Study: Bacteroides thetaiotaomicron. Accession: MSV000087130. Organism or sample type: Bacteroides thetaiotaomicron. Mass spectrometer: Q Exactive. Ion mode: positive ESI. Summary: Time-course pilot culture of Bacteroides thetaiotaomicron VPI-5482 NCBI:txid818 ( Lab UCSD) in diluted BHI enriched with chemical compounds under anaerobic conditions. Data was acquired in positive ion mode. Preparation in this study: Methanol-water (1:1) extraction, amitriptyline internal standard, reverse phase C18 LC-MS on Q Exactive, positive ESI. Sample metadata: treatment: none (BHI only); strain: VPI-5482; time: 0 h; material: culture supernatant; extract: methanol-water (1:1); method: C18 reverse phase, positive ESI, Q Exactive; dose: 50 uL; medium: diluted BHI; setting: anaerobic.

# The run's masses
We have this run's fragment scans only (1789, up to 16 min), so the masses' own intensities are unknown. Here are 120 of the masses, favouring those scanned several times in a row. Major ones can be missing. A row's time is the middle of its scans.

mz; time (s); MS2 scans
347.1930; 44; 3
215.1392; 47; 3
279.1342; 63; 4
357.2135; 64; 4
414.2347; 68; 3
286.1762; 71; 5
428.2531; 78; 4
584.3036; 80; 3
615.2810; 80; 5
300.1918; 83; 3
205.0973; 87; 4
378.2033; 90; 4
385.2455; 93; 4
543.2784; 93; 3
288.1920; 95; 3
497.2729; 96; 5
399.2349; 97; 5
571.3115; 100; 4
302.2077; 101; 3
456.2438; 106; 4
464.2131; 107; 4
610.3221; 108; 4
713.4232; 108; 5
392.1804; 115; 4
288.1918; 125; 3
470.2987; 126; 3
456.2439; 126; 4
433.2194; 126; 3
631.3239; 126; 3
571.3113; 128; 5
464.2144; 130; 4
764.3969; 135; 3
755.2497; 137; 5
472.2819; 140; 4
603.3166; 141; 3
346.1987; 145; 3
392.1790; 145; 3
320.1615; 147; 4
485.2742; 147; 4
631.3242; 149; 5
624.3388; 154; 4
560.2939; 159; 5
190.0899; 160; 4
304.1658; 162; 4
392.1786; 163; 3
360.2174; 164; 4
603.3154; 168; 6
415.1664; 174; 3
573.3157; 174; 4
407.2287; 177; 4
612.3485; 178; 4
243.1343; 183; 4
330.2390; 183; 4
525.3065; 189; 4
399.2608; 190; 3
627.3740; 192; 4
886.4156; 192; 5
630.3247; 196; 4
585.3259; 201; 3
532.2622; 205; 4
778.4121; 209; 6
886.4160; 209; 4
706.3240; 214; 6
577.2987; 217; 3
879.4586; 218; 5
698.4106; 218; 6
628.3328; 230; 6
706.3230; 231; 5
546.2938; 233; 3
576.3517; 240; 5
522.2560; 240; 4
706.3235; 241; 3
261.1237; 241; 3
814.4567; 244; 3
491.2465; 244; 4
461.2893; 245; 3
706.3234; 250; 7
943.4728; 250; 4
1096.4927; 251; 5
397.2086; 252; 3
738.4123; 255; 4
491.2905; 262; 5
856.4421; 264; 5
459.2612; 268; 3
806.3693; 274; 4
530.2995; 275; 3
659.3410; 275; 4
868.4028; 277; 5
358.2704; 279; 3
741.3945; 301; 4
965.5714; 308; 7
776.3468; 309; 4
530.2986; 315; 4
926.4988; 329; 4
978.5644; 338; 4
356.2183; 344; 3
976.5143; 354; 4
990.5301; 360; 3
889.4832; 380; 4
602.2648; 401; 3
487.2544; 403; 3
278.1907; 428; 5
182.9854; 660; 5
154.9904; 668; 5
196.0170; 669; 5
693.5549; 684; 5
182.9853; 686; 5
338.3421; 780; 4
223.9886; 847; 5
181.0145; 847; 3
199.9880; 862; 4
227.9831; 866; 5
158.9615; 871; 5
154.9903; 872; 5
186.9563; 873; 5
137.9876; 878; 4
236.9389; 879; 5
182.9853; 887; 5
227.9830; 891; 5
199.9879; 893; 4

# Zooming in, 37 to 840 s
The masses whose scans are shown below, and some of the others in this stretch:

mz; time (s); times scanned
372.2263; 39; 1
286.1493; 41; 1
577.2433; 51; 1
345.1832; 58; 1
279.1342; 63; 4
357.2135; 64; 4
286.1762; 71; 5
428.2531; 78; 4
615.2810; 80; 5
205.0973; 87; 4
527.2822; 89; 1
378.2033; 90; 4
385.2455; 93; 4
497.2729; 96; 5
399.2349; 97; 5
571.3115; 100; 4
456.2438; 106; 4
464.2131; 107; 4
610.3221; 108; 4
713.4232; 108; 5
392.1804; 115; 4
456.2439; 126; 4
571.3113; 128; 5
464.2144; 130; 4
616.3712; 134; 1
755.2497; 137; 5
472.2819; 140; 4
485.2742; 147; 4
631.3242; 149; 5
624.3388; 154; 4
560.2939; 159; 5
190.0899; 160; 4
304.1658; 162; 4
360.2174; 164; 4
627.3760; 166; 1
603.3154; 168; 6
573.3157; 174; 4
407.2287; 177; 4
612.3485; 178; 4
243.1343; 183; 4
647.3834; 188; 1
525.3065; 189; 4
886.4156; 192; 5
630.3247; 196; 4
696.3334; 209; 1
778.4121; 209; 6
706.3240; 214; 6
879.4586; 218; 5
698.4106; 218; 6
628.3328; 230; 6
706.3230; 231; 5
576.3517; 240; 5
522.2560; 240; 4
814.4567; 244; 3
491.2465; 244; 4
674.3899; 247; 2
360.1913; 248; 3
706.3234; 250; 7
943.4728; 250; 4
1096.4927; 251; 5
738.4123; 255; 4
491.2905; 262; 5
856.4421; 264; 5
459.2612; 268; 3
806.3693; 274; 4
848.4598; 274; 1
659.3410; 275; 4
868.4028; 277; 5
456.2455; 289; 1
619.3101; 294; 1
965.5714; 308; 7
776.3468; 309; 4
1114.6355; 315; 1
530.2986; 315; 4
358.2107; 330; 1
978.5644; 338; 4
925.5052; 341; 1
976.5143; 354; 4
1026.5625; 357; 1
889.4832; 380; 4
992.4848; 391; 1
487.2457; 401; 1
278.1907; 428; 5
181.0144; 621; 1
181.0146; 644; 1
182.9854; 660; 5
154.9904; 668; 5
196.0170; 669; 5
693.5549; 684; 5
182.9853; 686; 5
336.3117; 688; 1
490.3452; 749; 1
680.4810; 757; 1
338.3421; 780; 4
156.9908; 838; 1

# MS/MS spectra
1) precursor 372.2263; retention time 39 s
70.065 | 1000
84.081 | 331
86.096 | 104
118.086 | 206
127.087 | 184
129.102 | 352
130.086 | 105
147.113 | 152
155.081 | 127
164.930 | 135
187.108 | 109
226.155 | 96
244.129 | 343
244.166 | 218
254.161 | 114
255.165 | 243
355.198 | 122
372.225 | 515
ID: Best ion formula, uncertain: C16H30N5O5+. Confidence 0.77.
Annotated peaks: 372.225 = C16H30N5O5+ precursor; 355.198 = C16H27N4O5+ (loss of NH3); 254.161 = C11H20N5O2+; 244.166 = C11H22N3O3+; 244.129 = C10H18N3O4+; 226.155 = C11H20N3O2+; 187.108 = C8H15N2O3+; 155.081 = C7H11N2O2+; 147.113 = C6H15N2O2+; 130.086 = C6H12NO2+; 129.102 = C6H13N2O+; 127.087 = C6H11N2O+; 118.086 = C5H12NO2+; 86.096 = C5H12N+; 84.081 = C5H10N+; 70.065 = C4H8N+

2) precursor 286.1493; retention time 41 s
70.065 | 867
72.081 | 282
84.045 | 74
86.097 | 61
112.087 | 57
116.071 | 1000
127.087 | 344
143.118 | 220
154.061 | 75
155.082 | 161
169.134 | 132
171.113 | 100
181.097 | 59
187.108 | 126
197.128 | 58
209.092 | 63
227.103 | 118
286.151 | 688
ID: Ion C11H20N5O4+, likely [M+H]+ of C11H19N5O4; structure open. Confidence 0.73.
Annotated peaks: 286.151 = C11H20N5O4+ precursor; 227.103 = C10H15N2O4+ (loss of CH5N3); 209.092 = C10H13N2O3+ (loss of CH7N3O); 197.128 = C10H17N2O2+ (loss of CH3N3O2); 187.108 = C8H15N2O3+ (loss of C3H5N3O); 181.097 = C9H13N2O2+; 171.113 = C8H15N2O2+; 169.134 = C9H17N2O+; 155.082 = C7H11N2O2+; 154.061 = C6H8N3O2+; 143.118 = C7H15N2O+; 127.087 = C6H11N2O+; 116.071 = C5H10NO2+; 112.087 = C5H10N3+; 86.097 = C5H12N+; 84.045 = C4H6NO+; 72.081 = C4H10N+; 70.065 = C4H8N+

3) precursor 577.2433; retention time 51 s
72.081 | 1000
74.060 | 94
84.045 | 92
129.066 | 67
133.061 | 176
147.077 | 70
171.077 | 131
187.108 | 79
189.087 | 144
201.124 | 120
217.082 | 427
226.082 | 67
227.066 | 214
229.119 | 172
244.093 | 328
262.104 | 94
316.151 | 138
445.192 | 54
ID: Low-mass fragments fit 171.077 C7H11N2O3+, 147.077 C5H11N2O3+, 129.066 C5H9N2O2+, 84.045 C4H6NO+, 74.060 C3H8NO+, 72.081 C4H10N+. No formula scored well. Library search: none.

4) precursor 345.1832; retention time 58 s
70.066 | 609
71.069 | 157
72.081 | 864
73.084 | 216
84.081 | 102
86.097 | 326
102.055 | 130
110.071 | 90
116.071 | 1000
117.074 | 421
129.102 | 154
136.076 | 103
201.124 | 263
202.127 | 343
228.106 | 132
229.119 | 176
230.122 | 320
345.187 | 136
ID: Low-mass fragments fit 136.076 C8H10NO+, 129.102 C6H13N2O+, 116.071 C5H10NO2+, 110.071 C5H8N3+, 102.055 C4H8NO2+, 86.097 C5H12N+, 84.081 C5H10N+, 72.081 C4H10N+, 70.066 C4H8N+. Often a marker: 86.097 (leucine or isoleucine immonium), 70.066 (proline immonium); isomers are possible. Ranked ion formulas (unconfirmed): C16H29N2O4S+, score 0.08. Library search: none.

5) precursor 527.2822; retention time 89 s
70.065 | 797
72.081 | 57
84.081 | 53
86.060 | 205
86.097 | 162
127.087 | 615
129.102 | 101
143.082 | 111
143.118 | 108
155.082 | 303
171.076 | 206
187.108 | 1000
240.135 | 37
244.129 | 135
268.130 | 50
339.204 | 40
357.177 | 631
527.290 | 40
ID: Ion C23H39N6O8+, likely [M+H]+ of C23H38N6O8; structure open. Confidence 0.86.
Annotated peaks: 357.177 = C15H25N4O6+; 339.204 = C16H27N4O4+; 244.129 = C10H18N3O4+; 187.108 = C8H15N2O3+; 171.076 = C7H11N2O3+; 155.082 = C7H11N2O2+; 143.118 = C7H15N2O+; 143.082 = C6H11N2O2+; 129.102 = C6H13N2O+; 127.087 = C6H11N2O+; 86.097 = C5H12N+; 86.060 = C4H8NO+; 84.081 = C5H10N+; 72.081 = C4H10N+; 70.065 = C4H8N+

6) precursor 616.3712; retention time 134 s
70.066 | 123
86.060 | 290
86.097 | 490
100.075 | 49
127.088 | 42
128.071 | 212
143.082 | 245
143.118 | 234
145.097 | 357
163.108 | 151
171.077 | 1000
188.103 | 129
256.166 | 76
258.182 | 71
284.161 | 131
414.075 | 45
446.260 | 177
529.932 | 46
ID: Low-mass fragments fit 171.077 C7H11N2O3+, 163.108 C6H15N2O3+, 145.097 C6H13N2O2+, 143.082 C6H11N2O2+, 128.071 C6H10NO2+, 86.097 C5H12N+, 86.060 C4H8NO+, 70.066 C4H8N+. Often a marker: 86.097 (leucine or isoleucine immonium); isomers are possible. Ranked ion formulas (unconfirmed): C32H50N5O7+, score 0.08. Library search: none.

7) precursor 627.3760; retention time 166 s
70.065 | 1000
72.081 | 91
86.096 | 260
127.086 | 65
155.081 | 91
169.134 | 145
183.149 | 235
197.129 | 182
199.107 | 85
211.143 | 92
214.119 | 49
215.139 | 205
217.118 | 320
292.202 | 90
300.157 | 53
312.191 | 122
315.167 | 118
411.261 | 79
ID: Low-mass fragments fit 169.134 C9H17N2O+, 155.081 C7H11N2O2+, 86.096 C5H12N+, 72.081 C4H10N+, 70.065 C4H8N+. Often a marker: 86.096 (leucine or isoleucine immonium), 70.065 (proline immonium); isomers are possible. Ranked ion formulas (unconfirmed): C34H51N4O7+, score 0.11. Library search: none.

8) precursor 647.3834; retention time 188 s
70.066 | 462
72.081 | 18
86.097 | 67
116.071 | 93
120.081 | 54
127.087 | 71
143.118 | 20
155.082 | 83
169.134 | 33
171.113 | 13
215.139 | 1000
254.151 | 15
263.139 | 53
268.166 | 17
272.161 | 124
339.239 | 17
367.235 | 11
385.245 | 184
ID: Low-mass fragments fit 155.082 C7H11N2O2+, 127.087 C6H11N2O+, 120.081 C8H10N+, 116.071 C5H10NO2+, 86.097 C5H12N+, 70.066 C4H8N+. Often a marker: 70.066 (proline immonium); isomers are possible. No formula scored well. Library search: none.

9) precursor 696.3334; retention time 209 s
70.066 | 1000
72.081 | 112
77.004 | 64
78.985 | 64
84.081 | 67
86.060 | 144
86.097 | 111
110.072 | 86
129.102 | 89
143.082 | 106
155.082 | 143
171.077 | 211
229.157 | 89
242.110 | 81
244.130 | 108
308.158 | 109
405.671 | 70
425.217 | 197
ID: [M+Na]+ of C32H47N7O9; a weak lead is CC(N)C(=O)NC(C(=O)N1CCCC1C(=O)NC(Cc1ccc(O)cc1)C(=O)N1CCCC1C(=O)NC(CCC(N)=O)C(=O)O)C(C)C or something close to it. This ion alone may not settle the call. Confidence 0.51.
Annotated peaks: 242.110 = C5H16N5O6+; 229.157 = C14H22NaO+; 171.077 = C7H11N2O3+; 155.082 = C7H11N2O2+; 143.082 = C6H11N2O2+; 129.102 = C6H13N2O+; 110.072 = C5H8N3+; 86.097 = C5H12N+; 86.060 = C4H8NO+; 84.081 = C5H10N+; 72.081 = C4H10N+; 70.066 = C4H8N+

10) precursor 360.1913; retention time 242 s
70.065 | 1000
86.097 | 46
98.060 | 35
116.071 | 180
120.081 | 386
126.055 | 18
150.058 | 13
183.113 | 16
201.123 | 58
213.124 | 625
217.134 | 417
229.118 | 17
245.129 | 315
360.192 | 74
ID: Likely Phe-Pro-Pro, NC(Cc1ccccc1)C(=O)N1CCCC1C(=O)N1CCCC1C(=O)O or a close isomer (C19H25N3O4, [M+H]+). Confidence 0.74. Likely class: Polypeptides.
Annotated peaks: 360.192 = C19H26N3O4+ precursor; 245.129 = C14H17N2O2+; 217.134 = C13H17N2O+; 213.124 = C10H17N2O3+; 201.123 = C9H17N2O3+; 120.081 = C8H10N+; 116.071 = C5H10NO2+; 86.097 = C5H12N+; 70.065 = C4H8N+

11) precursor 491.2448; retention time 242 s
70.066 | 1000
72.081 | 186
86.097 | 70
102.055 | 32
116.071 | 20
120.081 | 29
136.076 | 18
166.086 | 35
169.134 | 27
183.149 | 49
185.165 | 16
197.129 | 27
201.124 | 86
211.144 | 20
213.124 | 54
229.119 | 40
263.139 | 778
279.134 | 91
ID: Low-mass fragments fit 86.097 C5H12N+, 72.081 C4H10N+, 70.066 C4H8N+. Often a marker: 70.066 (proline immonium); isomers are possible. Ranked ion formulas (unconfirmed): C18H39N2O13+, score 0.12. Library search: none.

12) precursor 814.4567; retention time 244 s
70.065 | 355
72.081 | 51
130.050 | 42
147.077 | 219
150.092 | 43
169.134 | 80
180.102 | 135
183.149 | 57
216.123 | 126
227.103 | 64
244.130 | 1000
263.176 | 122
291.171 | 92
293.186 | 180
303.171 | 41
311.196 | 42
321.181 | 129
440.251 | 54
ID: Low-mass fragments fit 169.134 C9H17N2O+, 147.077 C5H11N2O3+, 72.081 C4H10N+, 70.065 C4H8N+. Often a marker: 70.065 (proline immonium); isomers are possible. No formula scored well. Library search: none.

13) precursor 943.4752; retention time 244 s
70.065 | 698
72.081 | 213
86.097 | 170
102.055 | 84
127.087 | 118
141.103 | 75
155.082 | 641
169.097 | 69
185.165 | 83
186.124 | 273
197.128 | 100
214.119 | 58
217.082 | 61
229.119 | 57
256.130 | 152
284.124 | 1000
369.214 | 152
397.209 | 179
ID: Best ion formula, uncertain: C40H67N10O16+. Confidence 0.74.
Annotated peaks: 284.124 = C12H18N3O5+; 217.082 = C8H13N2O5+; 214.119 = C9H16N3O3+; 197.128 = C10H17N2O2+; 186.124 = C8H16N3O2+; 185.165 = C10H21N2O+; 169.097 = C8H13N2O2+; 155.082 = C7H11N2O2+; 141.103 = C7H13N2O+; 127.087 = C6H11N2O+; 102.055 = C4H8NO2+; 86.097 = C5H12N+; 72.081 = C4H10N+; 70.065 = C4H8N+

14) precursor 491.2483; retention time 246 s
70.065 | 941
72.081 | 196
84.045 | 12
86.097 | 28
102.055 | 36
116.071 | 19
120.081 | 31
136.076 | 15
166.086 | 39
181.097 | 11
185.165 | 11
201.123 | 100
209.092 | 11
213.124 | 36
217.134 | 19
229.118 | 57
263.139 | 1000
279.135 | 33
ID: Ion C24H35N4O7+, likely [M+H]+ of C24H34N4O7; structure open. A better scan would help confirm this. Confidence 0.87.
Structure candidates for C24H34N4O7 [M+H]+, most likely first: 0.14 CC(C)C(NC(=O)C(N)CCC(=O)O)C(=O)N1CCCC1C(=O)NC(Cc1ccccc1)C(=O)O (in silico); 0.08 CCC(C)C(NC(=O)C(N)CC(=O)O)C(=O)N1CCCC1C(=O)NC(Cc1ccccc1)C(=O)O; 0.78 not listed
Annotated peaks: 263.139 = C14H19N2O3+; 229.118 = C10H17N2O4+; 201.123 = C9H17N2O3+; 72.081 = C4H10N+; 70.065 = C4H8N+

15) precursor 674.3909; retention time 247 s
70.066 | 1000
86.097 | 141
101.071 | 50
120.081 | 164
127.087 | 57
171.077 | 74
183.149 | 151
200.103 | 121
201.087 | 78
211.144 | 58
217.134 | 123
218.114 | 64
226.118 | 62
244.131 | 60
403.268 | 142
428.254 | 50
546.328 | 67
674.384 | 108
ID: Best ion formula, uncertain: C33H52N7O8+. A better scan would help confirm this. Confidence 0.68.
Annotated peaks: 674.384 = C33H52N7O8+ precursor; 546.328 = C28H44N5O6+; 428.254 = C24H34N3O4+; 403.268 = C21H39O7+; 244.131 = C11H14N7+; 226.118 = C10H16N3O3+; 217.134 = C13H17N2O+; 211.144 = C11H19N2O2+; 201.087 = C8H13N2O4+; 200.103 = C8H14N3O3+; 183.149 = C10H19N2O+; 171.077 = C7H11N2O3+; 127.087 = C6H11N2O+; 120.081 = C8H10N+; 101.071 = C4H9N2O+; 86.097 = C5H12N+; 70.066 = C4H8N+

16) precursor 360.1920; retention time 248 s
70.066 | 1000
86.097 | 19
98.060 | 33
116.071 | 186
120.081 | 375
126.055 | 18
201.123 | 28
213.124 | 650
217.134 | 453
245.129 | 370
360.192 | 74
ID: Likely Phe-Pro-Pro, NC(Cc1ccccc1)C(=O)N1CCCC1C(=O)N1CCCC1C(=O)O or a close isomer (C19H25N3O4, [M+H]+). Confidence 0.74.
Annotated peaks: 360.192 = C19H26N3O4+ precursor; 245.129 = C14H17N2O2+; 217.134 = C13H17N2O+; 213.124 = C10H17N2O3+; 120.081 = C8H10N+; 116.071 = C5H10NO2+; 70.066 = C4H8N+

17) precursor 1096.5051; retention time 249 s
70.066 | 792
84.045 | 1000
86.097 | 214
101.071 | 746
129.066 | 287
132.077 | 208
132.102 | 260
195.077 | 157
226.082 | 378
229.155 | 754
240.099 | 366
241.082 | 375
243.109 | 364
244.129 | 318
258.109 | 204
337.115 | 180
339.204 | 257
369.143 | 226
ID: Low-mass fragments fit 132.102 C6H14NO2+, 129.066 C5H9N2O2+, 101.071 C4H9N2O+, 86.097 C5H12N+, 84.045 C4H6NO+, 70.066 C4H8N+. Often a marker: 86.097 (leucine or isoleucine immonium), 84.045 (glutamate or glutamine fragment), 70.066 (proline immonium); isomers are possible. No formula scored well. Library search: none.

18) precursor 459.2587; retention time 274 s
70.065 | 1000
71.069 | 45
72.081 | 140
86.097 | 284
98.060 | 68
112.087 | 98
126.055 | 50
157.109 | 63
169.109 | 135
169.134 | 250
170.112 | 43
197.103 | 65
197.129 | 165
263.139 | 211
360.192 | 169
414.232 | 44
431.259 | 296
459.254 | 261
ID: Ion C24H35N4O5+, likely [M+H]+ of C24H34N4O5; structure open. A better scan would help confirm this. Confidence 0.81.
Structure candidates for C24H34N4O5 [M+H]+, most likely first: 0.18 CC(C)C(N)C(=O)N1CCCC1C(=O)N1CCCC1C(=O)NC(Cc1ccccc1)C(=O)O (in silico); 0.82 not listed
Annotated peaks: 360.192 = C19H26N3O4+ (loss of C5H9NO); 263.139 = C14H19N2O3+; 197.129 = C10H17N2O2+; 197.103 = C8H13N4O2+; 169.134 = C9H17N2O+; 169.109 = C7H13N4O+; 157.109 = C6H13N4O+; 126.055 = C6H8NO2+; 112.087 = C5H10N3+; 98.060 = C5H8NO+; 86.097 = C5H12N+; 72.081 = C4H10N+; 70.065 = C4H8N+

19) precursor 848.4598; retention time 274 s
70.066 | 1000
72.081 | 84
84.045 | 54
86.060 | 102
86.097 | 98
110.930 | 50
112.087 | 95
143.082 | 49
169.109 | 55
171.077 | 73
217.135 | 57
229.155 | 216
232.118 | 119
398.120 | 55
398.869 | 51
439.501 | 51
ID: Low-mass fragments fit 171.077 C7H11N2O3+, 112.087 C5H10N3+, 86.097 C5H12N+, 86.060 C4H8NO+, 84.045 C4H6NO+, 72.081 C4H10N+, 70.066 C4H8N+. Often a marker: 70.066 (proline immonium); isomers are possible. No formula scored well. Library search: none.

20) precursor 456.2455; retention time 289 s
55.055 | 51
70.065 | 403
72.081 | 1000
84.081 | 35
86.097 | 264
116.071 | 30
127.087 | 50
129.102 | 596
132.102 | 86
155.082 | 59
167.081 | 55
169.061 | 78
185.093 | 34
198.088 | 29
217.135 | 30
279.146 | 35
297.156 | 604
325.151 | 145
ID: Ion C20H34N5O7+, likely [M+H]+ of C20H33N5O7; structure open. Confidence 0.75.
Annotated peaks: 325.151 = C14H21N4O5+; 297.156 = C13H21N4O4+; 169.061 = C7H9N2O3+; 167.081 = C8H11N2O2+; 155.082 = C7H11N2O2+; 132.102 = C6H14NO2+; 129.102 = C6H13N2O+; 127.087 = C6H11N2O+; 86.097 = C5H12N+; 72.081 = C4H10N+; 70.065 = C4H8N+; 55.055 = C4H7+

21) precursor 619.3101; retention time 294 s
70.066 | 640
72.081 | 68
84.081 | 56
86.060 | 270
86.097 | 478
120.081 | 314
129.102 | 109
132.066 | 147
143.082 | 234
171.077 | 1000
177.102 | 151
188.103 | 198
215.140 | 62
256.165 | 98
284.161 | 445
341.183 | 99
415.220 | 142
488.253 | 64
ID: Ion C29H43N6O9+, likely [M+H]+ of C29H42N6O9; structure open. A better scan would help confirm this. Confidence 0.90.
Annotated peaks: 415.220 = C18H31N4O7+; 284.161 = C13H22N3O4+; 256.165 = C12H22N3O3+; 215.140 = C10H19N2O3+; 188.103 = C7H14N3O3+; 177.102 = C10H13N2O+; 171.077 = C7H11N2O3+; 143.082 = C6H11N2O2+; 132.066 = C5H10NO3+; 129.102 = C6H13N2O+; 120.081 = C8H10N+; 86.097 = C5H12N+; 86.060 = C4H8NO+; 84.081 = C5H10N+; 72.081 = C4H10N+; 70.066 = C4H8N+

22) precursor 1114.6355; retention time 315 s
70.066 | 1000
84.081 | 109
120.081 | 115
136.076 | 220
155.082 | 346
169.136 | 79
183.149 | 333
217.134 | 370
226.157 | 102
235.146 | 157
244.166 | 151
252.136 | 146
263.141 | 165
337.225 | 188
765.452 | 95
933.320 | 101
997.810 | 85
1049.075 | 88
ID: Low-mass fragments fit 155.082 C7H11N2O2+, 136.076 C8H10NO+, 120.081 C8H10N+, 84.081 C5H10N+, 70.066 C4H8N+. Often a marker: 136.076 (tyrosine immonium), 70.066 (proline immonium); isomers are possible. No formula scored well. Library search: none.

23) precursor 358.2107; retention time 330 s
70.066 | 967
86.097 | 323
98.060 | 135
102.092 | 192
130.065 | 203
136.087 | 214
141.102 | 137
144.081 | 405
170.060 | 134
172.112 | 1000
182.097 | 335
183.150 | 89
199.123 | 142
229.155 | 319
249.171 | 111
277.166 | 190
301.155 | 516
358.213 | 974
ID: Low-mass fragments fit 172.112 C12H14N+, 144.081 C10H10N+, 141.102 C7H13N2O+, 136.087 C7H10N3+, 130.065 C9H8N+, 102.092 C5H12NO+, 98.060 C5H8NO+, 86.097 C5H12N+, 70.066 C4H8N+. Often a marker: 130.065 (indole methylene), 86.097 (leucine or isoleucine immonium), 70.066 (proline immonium); isomers are possible. Ranked ion formulas (unconfirmed): C18H29N3NaO3+, score 0.09. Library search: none.

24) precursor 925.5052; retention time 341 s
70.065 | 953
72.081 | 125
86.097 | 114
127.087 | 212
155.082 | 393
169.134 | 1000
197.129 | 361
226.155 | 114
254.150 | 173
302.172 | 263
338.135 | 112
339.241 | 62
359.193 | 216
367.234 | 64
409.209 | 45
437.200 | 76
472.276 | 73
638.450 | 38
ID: Low-mass fragments fit 169.134 C9H17N2O+, 155.082 C7H11N2O2+, 127.087 C6H11N2O+, 86.097 C5H12N+, 72.081 C4H10N+, 70.065 C4H8N+. Often a marker: 70.065 (proline immonium); isomers are possible. No formula scored well. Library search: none.

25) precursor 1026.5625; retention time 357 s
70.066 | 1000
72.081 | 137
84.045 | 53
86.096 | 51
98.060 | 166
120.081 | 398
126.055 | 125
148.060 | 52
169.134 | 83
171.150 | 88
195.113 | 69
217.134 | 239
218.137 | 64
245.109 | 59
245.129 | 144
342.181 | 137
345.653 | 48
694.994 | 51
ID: Low-mass fragments fit 171.150 C9H19N2O+, 169.134 C9H17N2O+, 126.055 C6H8NO2+, 120.081 C8H10N+, 98.060 C5H8NO+, 86.096 C5H12N+, 84.045 C4H6NO+, 72.081 C4H10N+, 70.066 C4H8N+. Often a marker: 120.081 (phenylalanine immonium), 70.066 (proline immonium); isomers are possible. No formula scored well. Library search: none.

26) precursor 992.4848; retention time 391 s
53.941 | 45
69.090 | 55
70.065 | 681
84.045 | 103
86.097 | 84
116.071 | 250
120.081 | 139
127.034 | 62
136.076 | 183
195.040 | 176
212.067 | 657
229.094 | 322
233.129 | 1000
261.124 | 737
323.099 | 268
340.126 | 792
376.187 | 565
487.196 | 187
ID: Best ion formula, uncertain: C47H66N11O13+. Confidence 0.59.
Annotated peaks: 261.124 = C14H17N2O3+; 233.129 = C13H17N2O2+; 212.067 = C8H10N3O4+; 195.040 = C8H7N2O4+; 136.076 = C8H10NO+; 120.081 = C8H10N+; 116.071 = C5H10NO2+; 86.097 = C5H12N+; 84.045 = C4H6NO+; 70.065 = C4H8N+

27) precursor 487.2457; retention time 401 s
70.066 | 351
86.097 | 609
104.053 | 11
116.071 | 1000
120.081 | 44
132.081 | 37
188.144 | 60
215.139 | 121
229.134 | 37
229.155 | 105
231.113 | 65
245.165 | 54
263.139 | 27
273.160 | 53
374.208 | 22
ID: Low-mass fragments fit 116.071 C5H10NO2+, 86.097 C5H12N+, 70.066 C4H8N+. Often a marker: 86.097 (leucine or isoleucine immonium), 70.066 (proline immonium); isomers are possible. Ranked ion formulas (unconfirmed): C26H35N2O7+, score 0.16. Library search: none.

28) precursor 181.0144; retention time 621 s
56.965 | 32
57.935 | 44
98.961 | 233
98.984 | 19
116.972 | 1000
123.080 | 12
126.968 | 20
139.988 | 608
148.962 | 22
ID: Likely inorganic or metal-containing ion. Confidence 0.80.

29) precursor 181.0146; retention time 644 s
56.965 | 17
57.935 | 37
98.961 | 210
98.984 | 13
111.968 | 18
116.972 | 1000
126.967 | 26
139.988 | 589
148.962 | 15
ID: Likely inorganic or metal-containing ion. Confidence 0.80.

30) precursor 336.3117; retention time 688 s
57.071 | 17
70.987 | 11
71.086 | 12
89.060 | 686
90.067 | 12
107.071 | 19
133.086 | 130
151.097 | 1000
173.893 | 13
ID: Likely Triethylene Glycol Monododecyl Ether, CCCCCCCCCCCCOCCOCCOCCO or a close isomer (C18H38O4, [M+NH4]+). Confidence 0.78. Likely class: Organooxygen compounds.
Annotated peaks: 151.097 = C6H15O4+

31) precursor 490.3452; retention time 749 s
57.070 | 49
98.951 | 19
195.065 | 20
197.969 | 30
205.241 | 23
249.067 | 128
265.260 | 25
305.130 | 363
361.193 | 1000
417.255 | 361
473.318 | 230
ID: Best ion formula, uncertain: C29H49NO3P+. Confidence 0.78. Likely class: Benzene and substituted derivatives.
Annotated peaks: 473.318 = C29H46O3P+ (loss of NH3); 417.255 = C25H38O3P+ (loss of C4H11N); 361.193 = C21H30O3P+; 305.130 = C17H22O3P+; 249.067 = C13H14O3P+; 57.070 = C4H9+

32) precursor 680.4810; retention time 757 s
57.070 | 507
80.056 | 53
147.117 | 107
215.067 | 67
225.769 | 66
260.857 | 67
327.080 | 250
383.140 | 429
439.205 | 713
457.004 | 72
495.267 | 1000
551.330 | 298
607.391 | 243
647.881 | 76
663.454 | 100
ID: [M+NH4]+ of C42H63O4P, probably Tris(2,4-di-tert-butylphenyl)phosphate, CC(C)(C)c1ccc(OP(=O)(Oc2ccc(C(C)(C)C)cc2C(C)(C)C)Oc2ccc(C(C)(C)C)cc2C(C)(C)C)c(C(C)(C)C)c1. Confidence 0.82.
Structure candidates for C42H63O4P [M+NH4]+, most likely first: 0.82 Tris(2,4-di-tert-butylphenyl)phosphate, CC(C)(C)c1ccc(OP(=O)(Oc2ccc(C(C)(C)C)cc2C(C)(C)C)Oc2ccc(C(C)(C)C)cc2C(C)(C)C)c(C(C)(C)C)c1; 0.18 not listed
Annotated peaks: 663.454 = C42H64O4P+ (loss of NH3); 607.391 = C38H56O4P+ (loss of C4H11N); 551.330 = C34H48O4P+; 495.267 = C30H40O4P+; 439.205 = C26H32O4P+; 383.140 = C22H24O4P+; 147.117 = C11H15+; 57.070 = C4H9+ (piece *C(C)(C)C)

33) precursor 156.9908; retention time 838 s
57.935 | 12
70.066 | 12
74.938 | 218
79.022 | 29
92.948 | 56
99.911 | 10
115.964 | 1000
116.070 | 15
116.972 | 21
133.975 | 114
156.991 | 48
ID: Likely inorganic or metal-containing ion. Confidence 0.80.

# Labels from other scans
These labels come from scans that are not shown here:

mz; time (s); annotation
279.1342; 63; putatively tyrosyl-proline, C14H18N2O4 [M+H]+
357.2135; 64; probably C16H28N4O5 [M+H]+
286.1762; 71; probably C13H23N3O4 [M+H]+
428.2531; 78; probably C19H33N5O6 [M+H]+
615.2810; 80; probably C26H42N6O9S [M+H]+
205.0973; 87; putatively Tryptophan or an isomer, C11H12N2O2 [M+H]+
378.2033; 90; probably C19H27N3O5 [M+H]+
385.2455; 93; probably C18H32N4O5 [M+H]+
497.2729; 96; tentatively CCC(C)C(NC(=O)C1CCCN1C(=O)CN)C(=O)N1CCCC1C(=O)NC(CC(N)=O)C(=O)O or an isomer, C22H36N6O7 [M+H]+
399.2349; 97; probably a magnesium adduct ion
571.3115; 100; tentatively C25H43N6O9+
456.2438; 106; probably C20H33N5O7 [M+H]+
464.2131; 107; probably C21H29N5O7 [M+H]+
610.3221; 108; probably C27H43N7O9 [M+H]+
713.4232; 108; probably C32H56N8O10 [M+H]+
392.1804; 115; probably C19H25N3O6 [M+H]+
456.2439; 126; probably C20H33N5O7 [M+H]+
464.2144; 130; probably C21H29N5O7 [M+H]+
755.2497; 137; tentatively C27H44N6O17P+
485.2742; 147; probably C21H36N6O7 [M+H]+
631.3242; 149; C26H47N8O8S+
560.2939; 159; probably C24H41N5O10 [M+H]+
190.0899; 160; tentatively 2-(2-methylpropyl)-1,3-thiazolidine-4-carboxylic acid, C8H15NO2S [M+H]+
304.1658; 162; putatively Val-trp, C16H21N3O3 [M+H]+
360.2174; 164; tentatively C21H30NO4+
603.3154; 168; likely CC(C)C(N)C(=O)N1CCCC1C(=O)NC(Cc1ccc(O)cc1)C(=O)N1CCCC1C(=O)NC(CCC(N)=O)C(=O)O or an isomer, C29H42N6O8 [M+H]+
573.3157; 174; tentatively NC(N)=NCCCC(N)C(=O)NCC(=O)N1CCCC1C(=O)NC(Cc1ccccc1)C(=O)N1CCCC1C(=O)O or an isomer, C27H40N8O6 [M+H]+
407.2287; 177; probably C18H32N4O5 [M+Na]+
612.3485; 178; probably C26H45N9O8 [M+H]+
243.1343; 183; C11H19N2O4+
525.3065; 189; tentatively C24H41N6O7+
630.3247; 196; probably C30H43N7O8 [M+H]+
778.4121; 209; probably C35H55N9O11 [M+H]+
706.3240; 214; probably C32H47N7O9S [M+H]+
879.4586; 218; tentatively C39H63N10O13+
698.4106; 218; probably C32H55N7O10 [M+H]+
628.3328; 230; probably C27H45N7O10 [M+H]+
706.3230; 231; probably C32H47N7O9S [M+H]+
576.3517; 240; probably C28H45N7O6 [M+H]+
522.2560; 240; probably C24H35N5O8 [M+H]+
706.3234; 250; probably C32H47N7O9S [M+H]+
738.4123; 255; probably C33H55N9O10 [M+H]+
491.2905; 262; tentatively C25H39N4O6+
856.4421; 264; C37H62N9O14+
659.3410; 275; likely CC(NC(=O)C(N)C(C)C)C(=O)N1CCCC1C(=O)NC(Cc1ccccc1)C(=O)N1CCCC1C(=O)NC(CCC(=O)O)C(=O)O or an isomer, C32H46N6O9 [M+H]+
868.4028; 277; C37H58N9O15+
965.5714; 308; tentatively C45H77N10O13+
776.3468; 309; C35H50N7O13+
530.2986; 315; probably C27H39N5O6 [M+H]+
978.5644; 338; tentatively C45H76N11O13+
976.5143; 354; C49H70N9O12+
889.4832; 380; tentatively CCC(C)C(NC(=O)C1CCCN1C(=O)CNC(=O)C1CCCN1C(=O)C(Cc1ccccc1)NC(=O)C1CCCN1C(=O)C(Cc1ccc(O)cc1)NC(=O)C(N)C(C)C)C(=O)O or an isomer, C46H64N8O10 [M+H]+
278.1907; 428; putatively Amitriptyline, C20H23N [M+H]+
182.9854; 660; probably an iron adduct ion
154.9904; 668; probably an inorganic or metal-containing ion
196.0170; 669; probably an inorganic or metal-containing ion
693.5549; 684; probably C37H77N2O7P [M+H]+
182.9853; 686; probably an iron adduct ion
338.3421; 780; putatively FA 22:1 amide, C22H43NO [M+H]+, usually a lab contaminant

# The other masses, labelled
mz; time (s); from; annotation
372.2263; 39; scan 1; tentatively C16H30N5O5+
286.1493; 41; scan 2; probably C11H19N5O4 [M+H]+
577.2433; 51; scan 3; unknown
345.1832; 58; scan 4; unknown
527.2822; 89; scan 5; probably C23H38N6O8 [M+H]+
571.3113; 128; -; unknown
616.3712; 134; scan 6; unknown
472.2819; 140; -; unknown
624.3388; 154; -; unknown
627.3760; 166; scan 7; unknown
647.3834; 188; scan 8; unknown
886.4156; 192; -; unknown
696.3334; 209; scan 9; tentatively CC(N)C(=O)NC(C(=O)N1CCCC1C(=O)NC(Cc1ccc(O)cc1)C(=O)N1CCCC1C(=O)NC(CCC(N)=O)C(=O)O)C(C)C or an isomer, C32H47N7O9 [M+Na]+
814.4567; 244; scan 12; unknown
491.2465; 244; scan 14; probably C24H34N4O7 [M+H]+
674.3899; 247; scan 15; tentatively C33H52N7O8+
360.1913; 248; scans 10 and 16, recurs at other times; likely Phe-Pro-Pro or an isomer, C19H25N3O4 [M+H]+ (perhaps background, or a peak's tail)
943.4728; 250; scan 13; tentatively C40H67N10O16+
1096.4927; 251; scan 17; unknown
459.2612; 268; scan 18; probably C24H34N4O5 [M+H]+
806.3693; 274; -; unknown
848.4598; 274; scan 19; unknown
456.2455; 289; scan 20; probably C20H33N5O7 [M+H]+
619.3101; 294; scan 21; probably C29H42N6O9 [M+H]+
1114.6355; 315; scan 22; unknown
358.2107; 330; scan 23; unknown
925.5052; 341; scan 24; unknown
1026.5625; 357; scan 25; unknown
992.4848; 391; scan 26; tentatively C47H66N11O13+
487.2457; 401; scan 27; unknown
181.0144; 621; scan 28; probably an inorganic or metal-containing ion
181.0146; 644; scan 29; probably an inorganic or metal-containing ion
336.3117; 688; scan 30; likely Triethylene Glycol Monododecyl Ether or an isomer, C18H38O4 [M+NH4]+, usually a lab contaminant
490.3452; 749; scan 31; tentatively C29H49NO3P+
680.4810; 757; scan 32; likely Tris(2,4-di-tert-butylphenyl)phosphate, C42H63O4P [M+NH4]+, usually a lab contaminant
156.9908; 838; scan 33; probably an inorganic or metal-containing ion